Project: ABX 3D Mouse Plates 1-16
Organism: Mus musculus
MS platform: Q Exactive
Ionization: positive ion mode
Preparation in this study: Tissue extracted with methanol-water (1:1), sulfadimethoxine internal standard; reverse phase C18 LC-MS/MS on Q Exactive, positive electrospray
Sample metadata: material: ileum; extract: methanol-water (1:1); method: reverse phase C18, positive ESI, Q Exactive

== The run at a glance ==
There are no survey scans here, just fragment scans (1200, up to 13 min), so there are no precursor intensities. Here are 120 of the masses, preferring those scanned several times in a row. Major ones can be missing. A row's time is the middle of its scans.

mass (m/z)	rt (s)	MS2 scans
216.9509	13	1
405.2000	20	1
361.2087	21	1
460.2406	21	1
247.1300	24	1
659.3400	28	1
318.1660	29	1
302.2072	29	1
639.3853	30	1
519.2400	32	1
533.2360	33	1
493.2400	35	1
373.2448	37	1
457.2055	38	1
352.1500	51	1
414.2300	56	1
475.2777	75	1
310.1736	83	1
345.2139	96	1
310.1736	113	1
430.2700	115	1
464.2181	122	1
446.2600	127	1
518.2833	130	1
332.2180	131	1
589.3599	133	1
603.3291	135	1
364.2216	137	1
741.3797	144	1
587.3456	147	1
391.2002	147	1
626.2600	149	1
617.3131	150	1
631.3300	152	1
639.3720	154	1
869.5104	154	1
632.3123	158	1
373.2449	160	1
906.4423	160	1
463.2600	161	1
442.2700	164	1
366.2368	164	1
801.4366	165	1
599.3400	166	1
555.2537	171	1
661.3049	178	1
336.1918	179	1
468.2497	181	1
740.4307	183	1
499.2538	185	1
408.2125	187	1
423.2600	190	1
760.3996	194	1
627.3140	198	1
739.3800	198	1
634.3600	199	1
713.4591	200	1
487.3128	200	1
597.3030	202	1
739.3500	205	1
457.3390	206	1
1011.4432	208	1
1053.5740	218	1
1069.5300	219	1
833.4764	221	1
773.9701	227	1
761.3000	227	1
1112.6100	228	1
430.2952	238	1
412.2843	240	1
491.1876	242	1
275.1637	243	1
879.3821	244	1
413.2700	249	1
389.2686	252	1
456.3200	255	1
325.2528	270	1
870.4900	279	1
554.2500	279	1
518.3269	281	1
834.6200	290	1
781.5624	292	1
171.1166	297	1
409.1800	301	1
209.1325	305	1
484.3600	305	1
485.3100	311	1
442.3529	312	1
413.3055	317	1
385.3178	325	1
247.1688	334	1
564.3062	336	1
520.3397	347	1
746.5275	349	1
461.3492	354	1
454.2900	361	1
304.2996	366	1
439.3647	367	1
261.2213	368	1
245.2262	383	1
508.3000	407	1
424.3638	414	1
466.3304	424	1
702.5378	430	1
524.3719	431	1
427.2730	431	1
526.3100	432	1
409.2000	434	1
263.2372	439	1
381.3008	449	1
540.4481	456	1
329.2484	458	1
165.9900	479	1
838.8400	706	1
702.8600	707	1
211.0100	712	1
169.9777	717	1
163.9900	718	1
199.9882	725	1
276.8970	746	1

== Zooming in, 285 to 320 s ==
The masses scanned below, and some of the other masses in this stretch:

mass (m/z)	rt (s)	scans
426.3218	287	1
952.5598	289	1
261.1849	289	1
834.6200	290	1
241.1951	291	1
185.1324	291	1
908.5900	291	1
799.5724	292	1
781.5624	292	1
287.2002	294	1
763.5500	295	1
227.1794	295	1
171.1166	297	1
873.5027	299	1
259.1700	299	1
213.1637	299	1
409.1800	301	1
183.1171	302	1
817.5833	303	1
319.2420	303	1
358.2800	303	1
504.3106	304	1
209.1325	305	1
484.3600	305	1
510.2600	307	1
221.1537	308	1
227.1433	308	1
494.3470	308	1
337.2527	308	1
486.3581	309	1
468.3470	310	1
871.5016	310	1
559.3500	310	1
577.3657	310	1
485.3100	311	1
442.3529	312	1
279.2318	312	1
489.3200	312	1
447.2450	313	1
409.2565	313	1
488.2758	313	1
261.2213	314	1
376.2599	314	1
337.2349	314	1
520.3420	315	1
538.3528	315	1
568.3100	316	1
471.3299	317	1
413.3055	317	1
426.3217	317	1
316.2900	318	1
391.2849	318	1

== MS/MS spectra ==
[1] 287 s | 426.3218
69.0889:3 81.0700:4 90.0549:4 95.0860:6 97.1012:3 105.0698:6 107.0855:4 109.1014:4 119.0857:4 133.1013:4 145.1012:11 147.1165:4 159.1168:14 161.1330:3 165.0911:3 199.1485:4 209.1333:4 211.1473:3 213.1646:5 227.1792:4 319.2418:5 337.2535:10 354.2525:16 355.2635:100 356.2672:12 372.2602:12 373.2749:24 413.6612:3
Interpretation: [M+NH4]+ of C24H40O5; best candidate, uncertain: Muricholic acid, CC(CCC(=O)O)C1CCC2C3C(O)C(O)C4CC(O)CCC4(C)C3CCC12C.
Peaks: 95.0860: C7H11+; 105.0698: C8H9+; 107.0855: C8H11+; 109.1014: C8H13+; 133.1013: C10H13+; 145.1012: C11H13+; 159.1168: C12H15+; 199.1485: C15H19+; 213.1646: C16H21+; 337.2535: C24H33O+; 355.2635: C24H35O2+; 373.2749: C24H37O3+ (loss of 2 H2O + NH3)
Possible structures for C24H40O5 [M+NH4]+ (probability): Muricholic acid, CC(CCC(=O)O)C1CCC2C3C(O)C(O)C4CC(O)CCC4(C)C3CCC12C (0.69); CC(CCC(=O)O)C1CCC2C3C(O)CC4CC(O)CCC4(C)C3C(O)CC12C (0.05); other (0.26)

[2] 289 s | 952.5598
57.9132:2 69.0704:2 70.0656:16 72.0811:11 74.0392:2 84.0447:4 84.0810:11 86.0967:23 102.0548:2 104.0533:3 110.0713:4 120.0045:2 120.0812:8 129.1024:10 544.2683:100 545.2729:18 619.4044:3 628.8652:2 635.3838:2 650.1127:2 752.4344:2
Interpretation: By mass alone: 129.1024 C6H13N2O+, 120.0812 C8H10N+, 86.0967 C5H12N+, 84.0810 C5H10N+, 72.0811 C4H10N+, 70.0656 C4H8N+. No formula scored well. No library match.

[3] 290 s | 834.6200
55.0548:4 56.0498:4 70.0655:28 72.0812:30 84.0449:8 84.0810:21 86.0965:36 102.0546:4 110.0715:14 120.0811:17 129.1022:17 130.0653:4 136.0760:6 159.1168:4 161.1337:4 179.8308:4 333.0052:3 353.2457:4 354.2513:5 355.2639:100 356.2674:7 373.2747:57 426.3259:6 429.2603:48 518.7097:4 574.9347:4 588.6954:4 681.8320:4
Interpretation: By mass alone: 136.0760 C8H10NO+, 120.0811 C8H10N+, 110.0715 C5H8N3+, 86.0965 C5H12N+, 84.0810 C5H10N+, 84.0449 C4H6NO+, 72.0812 C4H10N+, 70.0655 C4H8N+. No formula scored well. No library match.

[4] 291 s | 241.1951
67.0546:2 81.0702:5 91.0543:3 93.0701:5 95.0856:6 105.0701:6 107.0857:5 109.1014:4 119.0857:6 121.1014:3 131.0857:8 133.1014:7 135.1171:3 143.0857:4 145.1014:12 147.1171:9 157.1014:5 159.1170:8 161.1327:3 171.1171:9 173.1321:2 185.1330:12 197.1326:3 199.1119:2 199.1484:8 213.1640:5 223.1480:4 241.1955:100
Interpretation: Ion C18H25+, likely [M+H-2H2O]+ of C18H28O2; structure open.
Peaks: 67.0546: C5H7+ (loss of C13H18); 81.0702: C6H9+ (loss of C12H16); 91.0543: C7H7+ (loss of C11H18); 93.0701: C7H9+ (loss of C11H16); 95.0856: C7H11+ (loss of C11H14); 105.0701: C8H9+ (loss of C10H16); 107.0857: C8H11+ (loss of C10H14); 109.1014: C8H13+ (loss of C10H12); 119.0857: C9H11+ (loss of C9H14); 121.1014: C9H13+ (loss of C9H12); 131.0857: C10H11+ (loss of C8H14); 133.1014: C10H13+ (loss of C8H12); 135.1171: C10H15+ (loss of C8H10); 143.0857: C11H11+ (loss of C7H14); 145.1014: C11H13+ (loss of C7H12); 147.1171: C11H15+ (loss of C7H10); 157.1014: C12H13+ (loss of C6H12); 159.1170: C12H15+ (loss of C6H10); 161.1327: C12H17+ (loss of C6H8); 171.1171: C13H15+ (loss of C5H10); 173.1321: C13H17+ (loss of C5H8); 185.1330: C14H17+ (loss of C4H8); 197.1326: C15H17+ (loss of C3H8); 199.1484: C15H19+ (loss of C3H6); 213.1640: C16H21+ (loss of C2H4); 241.1955: C18H25+ precursor
Possible structures (probability): 19 norandrosterone, CC12CCC3C4CCC(O)CC4CCC3C1CCC2=O as [M+H-2H2O]+ (0.26); CC1=C2CCC3C4=C(CCC3C2CC1)CC(O)CC4 as [M+H-H2O]+ (0.08); CC12CCC3C4=C(CCCC4)CCC3C1CCC2=O as [M+H-H2O]+ (0.03); other (0.63)

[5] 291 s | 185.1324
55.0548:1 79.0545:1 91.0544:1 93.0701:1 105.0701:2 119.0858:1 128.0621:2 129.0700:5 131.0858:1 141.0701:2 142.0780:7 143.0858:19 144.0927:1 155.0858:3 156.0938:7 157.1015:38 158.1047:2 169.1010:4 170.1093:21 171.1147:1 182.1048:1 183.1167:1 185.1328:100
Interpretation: Ion formula C14H17+; adduct and structure open.
Peaks: 105.0701: C8H9+ (loss of C6H8); 129.0700: C10H9+ (loss of C4H8); 141.0701: C11H9+ (loss of C3H8); 142.0780: C11H10+•; 143.0858: C11H11+ (loss of C3H6); 155.0858: C12H11+ (loss of C2H6); 156.0938: C12H12+•; 157.1015: C12H13+ (loss of C2H4); 169.1010: C13H13+ (loss of CH4); 170.1093: C13H14+•; 185.1328: C14H17+ precursor

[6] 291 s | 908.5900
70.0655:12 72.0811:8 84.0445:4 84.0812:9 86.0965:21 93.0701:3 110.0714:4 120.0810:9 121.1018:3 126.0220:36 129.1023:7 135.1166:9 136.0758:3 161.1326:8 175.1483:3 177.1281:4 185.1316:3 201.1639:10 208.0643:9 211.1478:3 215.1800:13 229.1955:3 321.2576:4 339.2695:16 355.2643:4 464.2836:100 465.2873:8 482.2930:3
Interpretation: By mass alone: 161.1326 C12H17+, 135.1166 C10H15+, 120.0810 C8H10N+, 86.0965 C5H12N+, 84.0812 C5H10N+, 72.0811 C4H10N+, 70.0655 C4H8N+. No formula scored well. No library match.

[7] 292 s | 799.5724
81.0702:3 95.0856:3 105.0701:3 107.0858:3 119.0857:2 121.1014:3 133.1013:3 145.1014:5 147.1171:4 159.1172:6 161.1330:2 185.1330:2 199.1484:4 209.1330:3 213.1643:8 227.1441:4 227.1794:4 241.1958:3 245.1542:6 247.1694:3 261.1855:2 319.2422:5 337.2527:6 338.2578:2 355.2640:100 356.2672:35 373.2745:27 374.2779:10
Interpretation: Ion formula probably C48H79O9+. This ion alone may not settle the call.
Peaks: 145.1014: C11H13+; 147.1171: C11H15+; 159.1172: C12H15+; 213.1643: C16H21+; 227.1441: C16H19O+; 245.1542: C16H21O2+; 319.2422: C24H31+; 337.2527: C24H33O+; 355.2640: C24H35O2+; 373.2745: C24H37O3+

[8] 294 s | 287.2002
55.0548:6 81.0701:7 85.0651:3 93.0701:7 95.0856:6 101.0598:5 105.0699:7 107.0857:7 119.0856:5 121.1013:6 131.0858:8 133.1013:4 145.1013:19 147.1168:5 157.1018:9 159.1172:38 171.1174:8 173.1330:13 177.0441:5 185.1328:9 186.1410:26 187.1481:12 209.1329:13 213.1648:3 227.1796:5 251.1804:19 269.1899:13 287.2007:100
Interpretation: Ion formula C19H27O2+; adduct and structure open.
Peaks: 55.0548: C4H7+; 81.0701: C6H9+; 85.0651: C5H9O+; 93.0701: C7H9+ (loss of C12H18O2); 95.0856: C7H11+ (loss of C12H16O2); 101.0598: C5H9O2+ (loss of C14H18); 105.0699: C8H9+ (loss of C11H18O2); 107.0857: C8H11+ (loss of C11H16O2); 119.0856: C9H11+ (loss of C10H16O2); 121.1013: C9H13+ (loss of C10H14O2); 131.0858: C10H11+ (loss of C9H16O2); 133.1013: C10H13+ (loss of C9H14O2); 145.1013: C11H13+ (loss of C8H14O2); 147.1168: C11H15+ (loss of C8H12O2); 157.1018: C12H13+ (loss of C7H14O2); 159.1172: C12H15+ (loss of C7H12O2); 171.1174: C13H15+ (loss of C6H12O2); 173.1330: C13H17+ (loss of C6H10O2); 185.1328: C14H17+ (loss of C5H10O2); 186.1410: C14H18+•; 187.1481: C14H19+ (loss of C5H8O2); 209.1329: C16H17+; 213.1648: C16H21+ (loss of C3H6O2); 227.1796: C17H23+ (loss of C2H4O2); 251.1804: C19H23+ (loss of 2 H2O); 269.1899: C19H25O+ (loss of H2O); 287.2007: C19H27O2+ precursor

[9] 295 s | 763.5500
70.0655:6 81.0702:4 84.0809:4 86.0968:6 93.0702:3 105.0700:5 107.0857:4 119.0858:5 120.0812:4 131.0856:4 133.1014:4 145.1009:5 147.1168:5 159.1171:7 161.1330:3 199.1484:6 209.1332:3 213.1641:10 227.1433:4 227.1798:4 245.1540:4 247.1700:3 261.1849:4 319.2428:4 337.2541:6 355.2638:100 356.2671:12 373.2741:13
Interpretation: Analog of *OC1CCC2(C)C(C1)CC(O)C1C2CC(O)C2(C)C(C(C)CCC(=O)O)CCC12 with * = one 22:6 acyl chain; mass difference +44.0262, +C2H4O. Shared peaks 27, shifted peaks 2. Ion C48H75O7+, neutral C48H74O7. The scaffold is a hypothesis.
Peaks: 145.1009: C11H13+; 147.1168: C11H15+; 159.1171: C12H15+; 161.1330: C12H17+; 199.1484: C15H19+; 209.1332: C16H17+; 213.1641: C16H21+; 227.1433: C16H19O+; 227.1798: C17H23+; 245.1540: C16H21O2+; 247.1700: C16H23O2+; 261.1849: C17H25O2+; 319.2428: C24H31+; 337.2541: C24H33O+; 355.2638: C24H35O2+; 373.2741: C24H37O3+

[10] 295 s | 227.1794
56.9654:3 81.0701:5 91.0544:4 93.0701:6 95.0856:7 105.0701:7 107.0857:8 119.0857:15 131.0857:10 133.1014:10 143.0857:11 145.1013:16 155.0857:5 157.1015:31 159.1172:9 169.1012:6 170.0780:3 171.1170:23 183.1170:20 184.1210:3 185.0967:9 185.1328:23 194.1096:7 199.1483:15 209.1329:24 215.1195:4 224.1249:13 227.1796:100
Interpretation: Ion formula C17H23+; adduct and structure open.
Peaks: 81.0701: C6H9+ (loss of C11H14); 91.0544: C7H7+ (loss of C10H16); 93.0701: C7H9+ (loss of C10H14); 95.0856: C7H11+ (loss of C10H12); 105.0701: C8H9+ (loss of C9H14); 107.0857: C8H11+ (loss of C9H12); 119.0857: C9H11+ (loss of C8H12); 131.0857: C10H11+ (loss of C7H12); 133.1014: C10H13+ (loss of C7H10); 143.0857: C11H11+ (loss of C6H12); 145.1013: C11H13+ (loss of C6H10); 155.0857: C12H11+ (loss of C5H12); 157.1015: C12H13+ (loss of C5H10); 159.1172: C12H15+ (loss of C5H8); 169.1012: C13H13+ (loss of C4H10); 171.1170: C13H15+ (loss of C4H8); 183.1170: C14H15+ (loss of C3H8); 185.1328: C14H17+ (loss of C3H6); 199.1483: C15H19+ (loss of C2H4); 227.1796: C17H23+ precursor

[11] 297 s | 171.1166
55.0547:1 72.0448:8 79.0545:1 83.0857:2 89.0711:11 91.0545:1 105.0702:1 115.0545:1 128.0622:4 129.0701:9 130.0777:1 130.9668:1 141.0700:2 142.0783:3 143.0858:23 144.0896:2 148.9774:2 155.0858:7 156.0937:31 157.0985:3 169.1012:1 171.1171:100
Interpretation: Ion formula C13H15+; adduct and structure open.
Peaks: 83.0857: C6H11+ (loss of C7H4); 105.0702: C8H9+ (loss of C5H6); 128.0622: C10H8+•; 129.0701: C10H9+ (loss of C3H6); 141.0700: C11H9+ (loss of C2H6); 142.0783: C11H10+•; 143.0858: C11H11+ (loss of C2H4); 155.0858: C12H11+ (loss of CH4); 156.0937: C12H12+•; 171.1171: C13H15+ precursor

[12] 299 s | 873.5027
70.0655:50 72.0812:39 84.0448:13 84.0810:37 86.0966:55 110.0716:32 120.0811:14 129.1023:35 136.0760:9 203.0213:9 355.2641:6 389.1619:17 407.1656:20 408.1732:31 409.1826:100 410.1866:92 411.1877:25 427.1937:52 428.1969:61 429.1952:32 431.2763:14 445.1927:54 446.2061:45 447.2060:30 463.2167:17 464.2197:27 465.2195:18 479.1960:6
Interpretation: By mass alone: 136.0760 C8H10NO+, 120.0811 C8H10N+, 110.0716 C5H8N3+, 86.0966 C5H12N+, 84.0810 C5H10N+, 84.0448 C4H6NO+, 72.0812 C4H10N+, 70.0655 C4H8N+. No formula scored well. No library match.

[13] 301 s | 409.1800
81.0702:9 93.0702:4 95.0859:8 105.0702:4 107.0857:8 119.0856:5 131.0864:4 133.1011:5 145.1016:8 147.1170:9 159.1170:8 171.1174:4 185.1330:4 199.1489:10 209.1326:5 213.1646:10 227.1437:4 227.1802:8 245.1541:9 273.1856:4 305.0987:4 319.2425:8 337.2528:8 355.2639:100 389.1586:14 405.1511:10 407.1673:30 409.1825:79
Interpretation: By mass alone: 159.1170 C12H15+, 147.1170 C11H15+, 145.1016 C11H13+, 107.0857 C8H11+, 95.0859 C7H11+, 81.0702 C6H9+. No formula scored well. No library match.

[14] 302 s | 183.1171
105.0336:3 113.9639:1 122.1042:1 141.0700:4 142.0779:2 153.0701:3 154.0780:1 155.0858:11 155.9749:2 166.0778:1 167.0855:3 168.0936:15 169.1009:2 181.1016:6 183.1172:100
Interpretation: Ion formula C14H15+; adduct and structure open.
Peaks: 141.0700: C11H9+ (loss of C3H6); 142.0779: C11H10+•; 153.0701: C12H9+ (loss of C2H6); 155.0858: C12H11+ (loss of C2H4); 167.0855: C13H11+ (loss of CH4); 168.0936: C13H12+•; 169.1009: C13H13+ (loss of CH2); 183.1172: C14H15+ precursor

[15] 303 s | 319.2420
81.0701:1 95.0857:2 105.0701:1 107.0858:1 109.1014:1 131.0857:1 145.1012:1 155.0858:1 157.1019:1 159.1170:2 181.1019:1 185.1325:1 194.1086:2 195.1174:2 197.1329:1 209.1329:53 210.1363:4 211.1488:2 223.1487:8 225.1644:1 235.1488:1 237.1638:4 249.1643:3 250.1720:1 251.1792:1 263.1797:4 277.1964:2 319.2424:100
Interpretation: Ion formula probably C24H31+. A better scan would help confirm this.
Peaks: 159.1170: C12H15+ (loss of C12H16); 209.1329: C16H17+ (loss of C8H14); 223.1487: C17H19+ (loss of C7H12); 237.1638: C18H21+ (loss of C6H10); 249.1643: C19H21+ (loss of C5H10); 263.1797: C20H23+ (loss of C4H8); 319.2424: C24H31+ precursor

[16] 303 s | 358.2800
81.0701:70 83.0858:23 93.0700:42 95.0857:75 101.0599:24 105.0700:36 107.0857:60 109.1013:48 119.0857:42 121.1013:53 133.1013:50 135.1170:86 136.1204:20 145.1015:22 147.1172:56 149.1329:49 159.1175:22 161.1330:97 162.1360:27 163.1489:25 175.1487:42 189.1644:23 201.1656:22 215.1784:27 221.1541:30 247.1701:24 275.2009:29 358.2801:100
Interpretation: By mass alone: 149.1329 C11H17+, 147.1172 C11H15+, 145.1015 C11H13+, 135.1170 C10H15+, 133.1013 C10H13+, 121.1013 C9H13+, 119.0857 C9H11+, 109.1013 C8H13+, 107.0857 C8H11+, 105.0700 C8H9+, 101.0599 C5H9O2+, 95.0857 C7H11+, 93.0700 C7H9+, 83.0858 C6H11+, 81.0701 C6H9+. No formula scored well. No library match.

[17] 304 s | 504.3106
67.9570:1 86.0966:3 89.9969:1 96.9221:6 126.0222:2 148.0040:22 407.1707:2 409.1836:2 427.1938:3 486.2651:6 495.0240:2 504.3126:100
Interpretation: Ion C27H47NNaO4S+, likely [M+Na]+ of C27H47NO4S; structure open. Likely class: Steroids and steroid derivatives. This ion alone may not settle the call.
Peaks: 86.0966: C5H12N+; 126.0222: C2H8NO3S+; 504.3126: C27H47NNaO4S+ precursor

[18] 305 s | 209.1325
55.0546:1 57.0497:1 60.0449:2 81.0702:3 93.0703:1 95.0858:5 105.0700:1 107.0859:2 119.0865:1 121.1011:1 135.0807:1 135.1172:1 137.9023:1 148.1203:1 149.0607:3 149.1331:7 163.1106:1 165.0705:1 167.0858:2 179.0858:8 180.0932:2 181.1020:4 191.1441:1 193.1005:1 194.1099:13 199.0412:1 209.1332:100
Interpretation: Ion formula probably C16H17+.
Peaks: 55.0546: C4H7+ (loss of C12H10); 81.0702: C6H9+ (loss of C10H8); 93.0703: C7H9+ (loss of C9H8); 95.0858: C7H11+ (loss of C9H6); 105.0700: C8H9+ (loss of C8H8); 107.0859: C8H11+ (loss of C8H6); 119.0865: C9H11+ (loss of C7H6); 121.1011: C9H13+ (loss of C7H4); 165.0705: C13H9+ (loss of C3H8); 167.0858: C13H11+ (loss of C3H6); 179.0858: C14H11+ (loss of C2H6); 180.0932: C14H12+•; 181.1020: C14H13+ (loss of C2H4); 194.1099: C15H14+•; 209.1332: C16H17+ precursor

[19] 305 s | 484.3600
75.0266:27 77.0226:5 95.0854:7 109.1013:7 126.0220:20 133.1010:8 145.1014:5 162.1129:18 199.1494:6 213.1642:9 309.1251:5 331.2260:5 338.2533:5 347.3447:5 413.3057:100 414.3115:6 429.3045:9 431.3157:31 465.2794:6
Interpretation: By mass alone: 162.1129 C7H16NO3+, 145.1014 C11H13+, 133.1010 C10H13+, 109.1013 C8H13+, 95.0854 C7H11+. No formula scored well. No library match.

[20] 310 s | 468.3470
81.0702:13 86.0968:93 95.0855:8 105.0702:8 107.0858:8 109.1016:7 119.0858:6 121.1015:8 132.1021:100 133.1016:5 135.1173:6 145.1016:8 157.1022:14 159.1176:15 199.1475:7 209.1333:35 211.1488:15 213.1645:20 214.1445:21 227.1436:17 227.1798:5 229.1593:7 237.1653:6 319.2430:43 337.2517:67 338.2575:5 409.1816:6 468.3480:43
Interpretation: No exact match. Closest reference: Ile-CDCA, CCC(C)C(NC(=O)CCC(C)C1CCC2C3C(O)CC4CC(O)CCC4(C)C3CCC12C)C(=O)O ([M+H-2H2O]+ 470.3629), shifted by -2.0157 (-H2). 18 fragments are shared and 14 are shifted. Ion formula C30H46NO3+. The formula is firmer than the structure.
Peaks: 81.0702: C6H9+; 86.0968: C5H12N+; 95.0855: C7H11+; 105.0702: C8H9+; 107.0858: C8H11+; 109.1016: C8H13+; 119.0858: C9H11+; 121.1015: C9H13+; 132.1021: C6H14NO2+; 133.1016: C10H13+; 135.1173: C10H15+; 145.1016: C11H13+; 157.1022: C12H13+; 159.1176: C12H15+; 199.1475: C15H19+; 209.1333: C16H17+; 211.1488: C16H19+; 213.1645: C16H21+; 214.1445: C11H20NO3+; 227.1436: C16H19O+; 227.1798: C17H23+; 229.1593: C16H21O+; 237.1653: C18H21+; 319.2430: C24H31+ (loss of C6H15NO3); 337.2517: C24H33O+ (loss of C6H13NO2); 468.3480: C30H46NO3+ precursor

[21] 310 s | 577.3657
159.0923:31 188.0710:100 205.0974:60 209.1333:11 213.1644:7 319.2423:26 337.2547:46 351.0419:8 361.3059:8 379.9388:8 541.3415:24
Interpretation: Ion formula C35H49N2O5+; adduct and structure open.
Peaks: 159.0923: C10H11N2+; 188.0710: C11H10NO2+; 205.0974: C11H13N2O2+; 209.1333: C16H17+; 213.1644: C16H21+; 319.2423: C24H31+; 337.2547: C24H33O+; 361.3059: C19H41N2O4+; 541.3415: C35H45N2O3+ (loss of 2 H2O)

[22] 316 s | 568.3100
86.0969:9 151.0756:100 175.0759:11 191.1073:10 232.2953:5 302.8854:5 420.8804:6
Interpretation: Ion formula probably C29H46NO10+.
Peaks: 151.0756: C9H11O2+; 175.0759: C11H11O2+; 191.1073: C12H15O2+

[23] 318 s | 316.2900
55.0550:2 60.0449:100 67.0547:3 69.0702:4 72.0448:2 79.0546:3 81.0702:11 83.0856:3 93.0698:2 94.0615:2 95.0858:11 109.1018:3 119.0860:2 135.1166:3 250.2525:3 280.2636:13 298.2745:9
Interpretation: By mass alone: 95.0858 C7H11+, 81.0702 C6H9+, 60.0449 C2H6NO+. No formula scored well. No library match.

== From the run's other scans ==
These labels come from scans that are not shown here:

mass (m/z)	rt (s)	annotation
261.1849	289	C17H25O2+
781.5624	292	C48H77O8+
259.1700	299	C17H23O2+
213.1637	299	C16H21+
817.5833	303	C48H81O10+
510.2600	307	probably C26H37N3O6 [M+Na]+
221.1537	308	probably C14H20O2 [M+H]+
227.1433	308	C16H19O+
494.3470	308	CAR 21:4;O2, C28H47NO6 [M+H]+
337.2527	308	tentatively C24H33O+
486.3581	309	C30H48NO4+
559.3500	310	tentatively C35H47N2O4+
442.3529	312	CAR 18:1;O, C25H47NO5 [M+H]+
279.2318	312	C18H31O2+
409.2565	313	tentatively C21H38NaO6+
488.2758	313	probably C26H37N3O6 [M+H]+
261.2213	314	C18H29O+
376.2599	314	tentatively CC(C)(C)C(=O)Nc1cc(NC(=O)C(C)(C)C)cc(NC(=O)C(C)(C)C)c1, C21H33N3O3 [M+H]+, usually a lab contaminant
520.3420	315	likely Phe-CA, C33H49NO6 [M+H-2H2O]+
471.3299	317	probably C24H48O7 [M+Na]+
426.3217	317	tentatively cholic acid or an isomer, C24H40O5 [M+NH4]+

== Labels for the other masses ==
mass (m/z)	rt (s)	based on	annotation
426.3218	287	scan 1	tentatively Muricholic acid, C24H40O5 [M+NH4]+
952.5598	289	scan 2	unknown
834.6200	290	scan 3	unknown
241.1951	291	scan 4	probably C18H28O2 [M+H-2H2O]+
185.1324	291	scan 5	C14H17+
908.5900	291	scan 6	unknown
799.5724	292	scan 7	tentatively C48H79O9+
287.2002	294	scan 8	C19H27O2+
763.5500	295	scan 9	C48H75O7+
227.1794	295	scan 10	C17H23+
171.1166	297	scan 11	C13H15+
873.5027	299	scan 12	unknown
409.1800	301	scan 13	unknown
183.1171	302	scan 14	C14H15+
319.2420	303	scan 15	tentatively C24H31+
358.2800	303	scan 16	unknown
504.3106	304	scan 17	probably C27H47NO4S [M+Na]+
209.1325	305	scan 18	tentatively C16H17+
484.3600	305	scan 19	unknown
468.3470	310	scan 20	C30H46NO3+
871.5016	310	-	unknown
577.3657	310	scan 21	C35H49N2O5+
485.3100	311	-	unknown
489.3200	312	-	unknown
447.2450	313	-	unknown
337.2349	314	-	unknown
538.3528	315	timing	probably [M+H-H2O]+ of the molecule that gives 520.3420 (likely Phe-CA)
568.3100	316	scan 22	tentatively C29H46NO10+
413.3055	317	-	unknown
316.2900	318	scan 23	unknown
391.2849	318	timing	probably [M+H-H2O]+ of the molecule that gives 426.3217 (tentatively cholic acid or an isomer)

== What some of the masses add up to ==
- At 315 s, 2 masses probably come from one molecule, likely Phe-CA (C33H49NO6): 520.3420 [M+H-2H2O]+ and 538.3528 [M+H-H2O]+.
- At 317 s, 2 masses probably come from one molecule, tentatively cholic acid or an isomer (C24H40O5): 426.3217 [M+NH4]+ and 391.2849 [M+H-H2O]+.